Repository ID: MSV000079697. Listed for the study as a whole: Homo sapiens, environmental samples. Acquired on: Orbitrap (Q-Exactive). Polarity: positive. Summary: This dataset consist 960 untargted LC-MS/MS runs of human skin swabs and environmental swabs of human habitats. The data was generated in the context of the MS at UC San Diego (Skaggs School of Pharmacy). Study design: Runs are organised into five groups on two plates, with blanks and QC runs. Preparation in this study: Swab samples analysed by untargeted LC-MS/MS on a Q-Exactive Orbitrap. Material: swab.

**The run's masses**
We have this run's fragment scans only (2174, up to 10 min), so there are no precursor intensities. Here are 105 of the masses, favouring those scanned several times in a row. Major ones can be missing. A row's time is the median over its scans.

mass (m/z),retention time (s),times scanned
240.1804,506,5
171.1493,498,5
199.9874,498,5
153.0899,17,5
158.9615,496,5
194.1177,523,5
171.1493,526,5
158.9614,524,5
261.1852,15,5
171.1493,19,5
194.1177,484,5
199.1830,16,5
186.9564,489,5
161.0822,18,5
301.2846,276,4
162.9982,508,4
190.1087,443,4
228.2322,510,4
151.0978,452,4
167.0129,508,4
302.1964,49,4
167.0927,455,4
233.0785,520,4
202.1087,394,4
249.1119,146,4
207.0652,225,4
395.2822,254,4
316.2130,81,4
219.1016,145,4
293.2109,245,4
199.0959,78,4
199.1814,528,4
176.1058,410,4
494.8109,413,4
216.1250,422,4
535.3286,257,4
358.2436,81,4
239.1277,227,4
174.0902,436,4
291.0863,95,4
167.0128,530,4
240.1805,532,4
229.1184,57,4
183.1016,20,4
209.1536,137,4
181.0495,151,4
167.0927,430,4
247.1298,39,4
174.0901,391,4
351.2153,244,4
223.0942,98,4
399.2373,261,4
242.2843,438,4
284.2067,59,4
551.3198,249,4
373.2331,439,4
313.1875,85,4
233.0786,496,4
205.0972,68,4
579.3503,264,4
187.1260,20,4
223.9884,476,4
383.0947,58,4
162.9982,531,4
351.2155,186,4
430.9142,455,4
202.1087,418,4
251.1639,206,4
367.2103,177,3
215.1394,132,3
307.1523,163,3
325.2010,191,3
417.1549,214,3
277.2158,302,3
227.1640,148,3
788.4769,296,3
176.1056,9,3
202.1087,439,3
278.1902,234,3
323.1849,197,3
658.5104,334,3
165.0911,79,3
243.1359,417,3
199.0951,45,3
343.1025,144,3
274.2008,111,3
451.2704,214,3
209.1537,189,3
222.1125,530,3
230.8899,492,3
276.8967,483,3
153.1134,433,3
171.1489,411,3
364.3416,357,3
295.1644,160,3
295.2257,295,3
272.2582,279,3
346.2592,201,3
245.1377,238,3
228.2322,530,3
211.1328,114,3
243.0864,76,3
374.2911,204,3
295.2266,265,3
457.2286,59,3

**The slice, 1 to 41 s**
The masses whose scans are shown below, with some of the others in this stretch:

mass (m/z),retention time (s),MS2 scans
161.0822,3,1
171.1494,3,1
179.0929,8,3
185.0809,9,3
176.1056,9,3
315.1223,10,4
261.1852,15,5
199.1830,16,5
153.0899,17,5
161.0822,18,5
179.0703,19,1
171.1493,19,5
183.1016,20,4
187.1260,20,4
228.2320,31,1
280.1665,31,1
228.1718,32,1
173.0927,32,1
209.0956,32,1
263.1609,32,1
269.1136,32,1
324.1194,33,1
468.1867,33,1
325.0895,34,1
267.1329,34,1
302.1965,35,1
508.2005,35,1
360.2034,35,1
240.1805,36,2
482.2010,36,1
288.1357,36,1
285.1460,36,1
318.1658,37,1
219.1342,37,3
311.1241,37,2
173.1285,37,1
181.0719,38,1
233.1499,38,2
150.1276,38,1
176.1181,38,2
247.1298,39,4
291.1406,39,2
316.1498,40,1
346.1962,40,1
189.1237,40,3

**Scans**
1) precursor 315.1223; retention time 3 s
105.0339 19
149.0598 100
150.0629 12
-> [M+H]+ of C18H18O5; probably Diethylene glycol dibenzoate, O=C(OCCOCCOC(=O)c1ccccc1)c1ccccc1 or a near isomer. Estimated probability 0.89.
Peaks: 149.0598 C9H9O2+ | 105.0339 C7H5O+
Candidates for C18H18O5 [M+H]+, with the chance of each: Diethylene glycol dibenzoate, O=C(OCCOCCOC(=O)c1ccccc1)c1ccccc1: 0.42 | other: 0.58

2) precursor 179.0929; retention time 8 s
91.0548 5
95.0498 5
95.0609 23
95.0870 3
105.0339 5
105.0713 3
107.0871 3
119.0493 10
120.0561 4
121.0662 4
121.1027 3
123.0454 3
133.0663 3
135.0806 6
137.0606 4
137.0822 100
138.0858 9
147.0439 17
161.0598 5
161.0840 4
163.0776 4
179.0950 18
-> Tentative composition C8H11N4O+. This scan alone may not settle the call. Estimated probability 0.78.
Peaks: 137.0822 C6H9N4+ | 120.0561 C6H6N3+ | 95.0609 C5H7N2+ | 95.0498 C6H7O+

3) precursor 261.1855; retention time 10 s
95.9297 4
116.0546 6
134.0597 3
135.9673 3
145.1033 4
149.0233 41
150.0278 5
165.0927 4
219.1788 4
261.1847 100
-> Tentative composition C17H25O2+. This scan alone may not settle the call.

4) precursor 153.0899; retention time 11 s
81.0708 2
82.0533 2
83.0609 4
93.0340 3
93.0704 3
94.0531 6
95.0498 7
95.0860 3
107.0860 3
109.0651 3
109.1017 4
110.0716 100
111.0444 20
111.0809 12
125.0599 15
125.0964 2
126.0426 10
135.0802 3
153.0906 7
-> Ion C9H13O2+, likely [M+H]+ of C9H12O2; structure open.

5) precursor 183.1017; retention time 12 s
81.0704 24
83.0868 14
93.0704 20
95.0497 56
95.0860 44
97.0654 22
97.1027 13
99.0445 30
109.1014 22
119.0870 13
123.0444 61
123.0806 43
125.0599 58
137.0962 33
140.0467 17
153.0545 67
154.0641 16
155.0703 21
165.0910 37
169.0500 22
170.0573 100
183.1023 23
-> Ion C10H15O3+, likely [M+H]+ of C10H14O3; structure open. Estimated probability 0.85.
Peaks: 183.1023 C10H15O3+ (precursor) | 165.0910 C10H13O2+ | 155.0703 C8H11O3+ | 153.0545 C8H9O3+ | 140.0467 C7H8O3+• | 137.0962 C9H13O+ | 125.0599 C7H9O2+ | 123.0444 C7H7O2+ | 109.1014 C8H13+ | 99.0445 C5H7O2+ | 97.0654 C6H9O+ | 95.0860 C7H11+ | 95.0497 C6H7O+ | 93.0704 C7H9+ | 81.0704 C6H9+

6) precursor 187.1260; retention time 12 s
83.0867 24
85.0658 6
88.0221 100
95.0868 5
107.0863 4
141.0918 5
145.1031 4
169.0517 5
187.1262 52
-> Tentatively 3-cyclohexyl-1,1-dimethylthiourea, CN(C)C(=S)NC1CCCCC1 (C9H18N2S, [M+H]+). Estimated probability 0.65.
Peaks: 187.1262 C9H19N2S+ (precursor) | 107.0863 C8H11+ | 88.0221 C3H6NS+
Candidates for C9H18N2S [M+H]+, with the chance of each: 3-cyclohexyl-1,1-dimethylthiourea, CN(C)C(=S)NC1CCCCC1: 0.65 | other: 0.35

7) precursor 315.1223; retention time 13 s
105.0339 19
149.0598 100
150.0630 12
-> [M+H]+ of C18H18O5; probably Diethylene glycol dibenzoate, O=C(OCCOCCOC(=O)c1ccccc1)c1ccccc1 or a near isomer. Estimated probability 0.89.
Peaks: 149.0598 C9H9O2+ | 105.0339 C7H5O+
Candidates for C18H18O5 [M+H]+, with the chance of each: Diethylene glycol dibenzoate, O=C(OCCOCCOC(=O)c1ccccc1)c1ccccc1: 0.42 | other: 0.58

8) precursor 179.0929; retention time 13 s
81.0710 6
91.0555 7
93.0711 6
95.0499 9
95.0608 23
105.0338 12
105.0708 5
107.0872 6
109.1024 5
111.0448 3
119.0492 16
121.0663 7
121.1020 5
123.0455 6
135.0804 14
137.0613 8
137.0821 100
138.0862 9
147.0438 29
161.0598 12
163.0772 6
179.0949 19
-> Tentative composition C8H11N4O+. This scan alone may not settle the call. Estimated probability 0.78.
Peaks: 179.0949 C8H11N4O+ (precursor) | 137.0821 C6H9N4+ | 95.0608 C5H7N2+ | 95.0499 C6H7O+

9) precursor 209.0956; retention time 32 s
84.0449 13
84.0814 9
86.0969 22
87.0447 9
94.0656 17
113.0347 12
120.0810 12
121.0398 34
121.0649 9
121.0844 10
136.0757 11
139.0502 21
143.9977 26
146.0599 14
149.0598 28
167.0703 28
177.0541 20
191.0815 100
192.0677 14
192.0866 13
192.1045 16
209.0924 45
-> Fragments with one fitting formula: 121.0649 C8H9O+, 87.0447 C4H7O2+, 86.0969 C5H12N+, 84.0814 C5H10N+.

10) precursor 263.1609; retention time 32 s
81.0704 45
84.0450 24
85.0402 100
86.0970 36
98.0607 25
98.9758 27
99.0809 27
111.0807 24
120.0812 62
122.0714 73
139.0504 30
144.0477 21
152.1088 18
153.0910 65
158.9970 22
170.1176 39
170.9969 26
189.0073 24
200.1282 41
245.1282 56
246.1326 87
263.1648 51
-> Fragments with one fitting formula: 170.1176 C9H16NO2+, 122.0714 C6H8N3+, 111.0807 C7H11O+, 99.0809 C6H11O+, 98.0607 C5H8NO+, 86.0970 C5H12N+, 85.0402 C3H5N2O+, 84.0450 C4H6NO+, 81.0704 C6H9+.

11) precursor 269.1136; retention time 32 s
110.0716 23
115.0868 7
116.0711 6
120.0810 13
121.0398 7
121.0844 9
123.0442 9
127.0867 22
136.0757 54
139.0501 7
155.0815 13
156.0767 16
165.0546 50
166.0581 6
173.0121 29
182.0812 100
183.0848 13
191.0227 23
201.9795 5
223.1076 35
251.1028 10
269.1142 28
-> [M+H]+ of C12H16N2O5; probably Ser-Tyr, NC(CO)C(=O)NC(Cc1ccc(O)cc1)C(=O)O or a near isomer. Estimated probability 0.83. Class: Carboxylic acids and derivatives.
Peaks: 269.1142 C12H17N2O5+ (precursor) | 251.1028 C12H15N2O4+ | 223.1076 C11H15N2O3+ | 182.0812 C9H12NO3+ | 165.0546 C9H9O3+ | 155.0815 C7H11N2O2+ | 139.0501 C6H7N2O2+ | 136.0757 C8H10NO+ | 127.0867 C6H11N2O+ | 123.0442 C7H7O2+ | 121.0398 C6H5N2O+ | 120.0810 C8H10N+ | 116.0711 C5H10NO2+ | 115.0868 C5H11N2O+
Candidates for C12H16N2O5 [M+H]+, with the chance of each: Ser-Tyr, NC(CO)C(=O)NC(Cc1ccc(O)cc1)C(=O)O: 0.41 | other: 0.59

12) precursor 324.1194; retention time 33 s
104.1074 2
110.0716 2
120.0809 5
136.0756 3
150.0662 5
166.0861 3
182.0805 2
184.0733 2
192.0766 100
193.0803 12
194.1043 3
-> Losses from the precursor: C5H8O4 to 192.0766. Ranked ion formulas (unconfirmed): C14H18N3O6+, score 0.82. The first would be C14H17N3O6 as [M+H]+. Under C14H18N3O6+: assigned product ions: 192.0766 C9H10N3O2+, 150.0662 C7H8N3O+, 120.0809 C8H10N+.

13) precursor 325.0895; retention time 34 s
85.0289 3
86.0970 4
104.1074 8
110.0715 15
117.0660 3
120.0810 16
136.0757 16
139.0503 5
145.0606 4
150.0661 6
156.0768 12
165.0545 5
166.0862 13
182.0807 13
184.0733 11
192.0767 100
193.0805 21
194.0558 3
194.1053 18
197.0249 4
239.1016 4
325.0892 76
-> Fragments with one fitting formula: 156.0768 C6H10N3O2+, 139.0503 C6H7N2O2+, 136.0757 C8H10NO+, 120.0810 C8H10N+, 104.1074 C5H14NO+.

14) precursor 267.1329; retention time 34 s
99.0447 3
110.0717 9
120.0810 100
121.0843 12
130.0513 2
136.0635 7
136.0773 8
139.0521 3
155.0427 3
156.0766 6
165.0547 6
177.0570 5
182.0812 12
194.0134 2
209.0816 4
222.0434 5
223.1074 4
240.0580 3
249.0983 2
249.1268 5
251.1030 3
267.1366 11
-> Tentative composition C13H19N2O4+. This scan alone may not settle the call. Estimated probability 0.73.
Peaks: 267.1366 C13H19N2O4+ (precursor) | 182.0812 C9H12NO3+ | 165.0547 C9H9O3+ | 120.0810 C8H10N+

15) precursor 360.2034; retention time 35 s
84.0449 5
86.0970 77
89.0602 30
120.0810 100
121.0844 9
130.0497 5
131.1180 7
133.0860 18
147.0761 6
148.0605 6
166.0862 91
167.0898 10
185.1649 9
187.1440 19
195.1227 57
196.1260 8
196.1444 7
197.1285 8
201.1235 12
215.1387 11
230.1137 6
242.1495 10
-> Fragments with one fitting formula: 147.0761 C5H11N2O3+, 133.0860 C6H13O3+, 131.1180 C6H15N2O+, 130.0497 C5H8NO3+, 120.0810 C8H10N+, 89.0602 C4H9O2+, 86.0970 C5H12N+, 84.0449 C4H6NO+.

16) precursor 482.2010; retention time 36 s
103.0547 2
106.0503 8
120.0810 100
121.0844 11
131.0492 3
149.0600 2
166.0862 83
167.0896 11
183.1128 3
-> Fragments with one fitting formula: 120.0810 C8H10N+, 106.0503 C3H8NO3+.

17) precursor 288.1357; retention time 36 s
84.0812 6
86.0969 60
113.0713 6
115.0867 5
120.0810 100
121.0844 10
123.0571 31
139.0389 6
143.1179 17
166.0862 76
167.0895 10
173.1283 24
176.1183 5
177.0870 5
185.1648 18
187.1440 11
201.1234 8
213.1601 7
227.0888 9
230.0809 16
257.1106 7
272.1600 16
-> Fragments with one fitting formula: 143.1179 C7H15N2O+, 139.0389 C7H7O3+, 120.0810 C8H10N+, 115.0867 C5H11N2O+, 113.0713 C5H9N2O+, 86.0969 C5H12N+, 84.0812 C5H10N+. Ranked ion formulas (unconfirmed): C14H23ClNO3+, score 0.13.

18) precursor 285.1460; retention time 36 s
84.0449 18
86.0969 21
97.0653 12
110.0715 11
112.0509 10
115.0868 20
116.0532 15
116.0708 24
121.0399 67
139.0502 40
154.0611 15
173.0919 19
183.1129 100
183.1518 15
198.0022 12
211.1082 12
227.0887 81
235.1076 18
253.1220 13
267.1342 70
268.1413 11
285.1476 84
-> Fragments with one fitting formula: 173.0919 C7H13N2O3+, 139.0502 C6H7N2O2+, 116.0708 C5H10NO2+, 115.0868 C5H11N2O+, 97.0653 C6H9O+, 86.0969 C5H12N+, 84.0449 C4H6NO+.

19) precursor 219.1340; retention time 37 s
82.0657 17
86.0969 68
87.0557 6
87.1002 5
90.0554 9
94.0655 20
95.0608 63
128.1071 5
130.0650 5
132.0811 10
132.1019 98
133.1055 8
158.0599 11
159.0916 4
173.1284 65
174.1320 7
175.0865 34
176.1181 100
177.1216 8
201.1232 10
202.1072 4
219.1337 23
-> The ion is C9H19N2O4+. Estimated probability 1.00. Class: Carboxylic acids and derivatives.
Peaks: 219.1337 C9H19N2O4+ (precursor) | 201.1232 C9H17N2O3+ | 173.1284 C8H17N2O2+ | 132.1019 C6H14NO2+ | 130.0650 C9H8N+ | 128.1071 C7H14NO+ | 95.0608 C5H7N2+ | 94.0655 C6H8N+ | 90.0554 C3H8NO2+ | 87.0557 C3H7N2O+ | 86.0969 C5H12N+ | 82.0657 C5H8N+

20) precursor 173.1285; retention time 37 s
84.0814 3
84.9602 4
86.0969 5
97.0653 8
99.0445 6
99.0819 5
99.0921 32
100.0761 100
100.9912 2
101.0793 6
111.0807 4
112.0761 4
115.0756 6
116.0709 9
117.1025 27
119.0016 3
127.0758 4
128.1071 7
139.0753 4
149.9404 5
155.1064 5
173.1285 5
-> The ion is C8H17N2O2+. Estimated probability 1.00. Class: Carboxylic acids and derivatives. May be an in-source fragment.
Peaks: 173.1285 C8H17N2O2+ (precursor) | 128.1071 C7H14NO+ | 117.1025 C5H13N2O+ | 116.0709 C5H10NO2+ | 115.0756 C6H11O2+ | 112.0761 C6H10NO+ | 100.0761 C5H10NO+ | 99.0921 C5H11N2+ | 99.0445 C5H7O2+ | 97.0653 C6H9O+ | 86.0969 C5H12N+

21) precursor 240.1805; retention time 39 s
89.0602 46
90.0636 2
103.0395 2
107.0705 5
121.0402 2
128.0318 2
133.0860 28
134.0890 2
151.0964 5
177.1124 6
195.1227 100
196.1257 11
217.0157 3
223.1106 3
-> Likely 3,6,9,12-Tetraoxatetradecan-1-ol, CCOCCOCCOCCOCCO (C10H22O5, [M+NH4]+). Estimated probability 0.72.
Peaks: 195.1227 C8H19O5+ | 177.1124 C8H17O4+ | 151.0964 C6H15O4+ from *OCCOCCOCCO | 107.0705 C4H11O3+ from *OCCOCCO | 89.0602 C4H9O2+
Candidates for C10H22O5 [M+NH4]+, with the chance of each: 3,6,9,12-Tetraoxatetradecan-1-ol, CCOCCOCCOCCOCCO: 0.72 | other: 0.28

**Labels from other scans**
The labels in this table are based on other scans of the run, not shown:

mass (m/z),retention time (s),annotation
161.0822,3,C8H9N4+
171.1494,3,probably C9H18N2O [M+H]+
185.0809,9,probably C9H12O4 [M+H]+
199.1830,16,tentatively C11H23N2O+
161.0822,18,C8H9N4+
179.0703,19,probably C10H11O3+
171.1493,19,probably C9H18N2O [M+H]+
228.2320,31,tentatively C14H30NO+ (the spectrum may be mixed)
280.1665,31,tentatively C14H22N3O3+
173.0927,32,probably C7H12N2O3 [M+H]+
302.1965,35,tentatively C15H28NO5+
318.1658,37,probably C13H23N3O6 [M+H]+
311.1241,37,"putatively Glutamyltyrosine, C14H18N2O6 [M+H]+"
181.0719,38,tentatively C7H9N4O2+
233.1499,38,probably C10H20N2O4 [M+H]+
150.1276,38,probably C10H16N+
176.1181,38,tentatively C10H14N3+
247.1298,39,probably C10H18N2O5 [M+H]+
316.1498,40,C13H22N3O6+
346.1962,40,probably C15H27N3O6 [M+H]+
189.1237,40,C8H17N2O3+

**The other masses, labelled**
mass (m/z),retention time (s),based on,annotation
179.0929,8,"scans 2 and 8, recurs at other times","tentatively C8H11N4O+ (perhaps background, or a peak's tail)"
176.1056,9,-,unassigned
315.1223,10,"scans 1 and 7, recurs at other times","likely Diethylene glycol dibenzoate or an isomer, C18H18O5 [M+H]+, usually a lab contaminant (perhaps background, or a peak's tail)"
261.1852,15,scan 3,tentatively C17H25O2+
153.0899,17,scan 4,probably C9H12O2 [M+H]+
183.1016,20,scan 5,probably C10H14O3 [M+H]+
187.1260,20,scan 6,"tentatively 3-cyclohexyl-1,1-dimethylthiourea, C9H18N2S [M+H]+"
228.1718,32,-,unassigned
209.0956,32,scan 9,unassigned
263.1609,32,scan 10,unassigned
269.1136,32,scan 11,"likely Ser-Tyr or an isomer, C12H16N2O5 [M+H]+"
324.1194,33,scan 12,unassigned
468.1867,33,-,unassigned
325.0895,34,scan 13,unassigned
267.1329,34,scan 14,tentatively C13H19N2O4+
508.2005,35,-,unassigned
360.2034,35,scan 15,unassigned
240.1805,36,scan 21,"likely 3,6,9,12-Tetraoxatetradecan-1-ol, C10H22O5 [M+NH4]+, usually a lab contaminant"
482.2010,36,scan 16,unassigned
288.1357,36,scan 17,unassigned
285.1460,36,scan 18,unassigned
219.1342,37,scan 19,C9H19N2O4+
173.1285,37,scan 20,C8H17N2O2+
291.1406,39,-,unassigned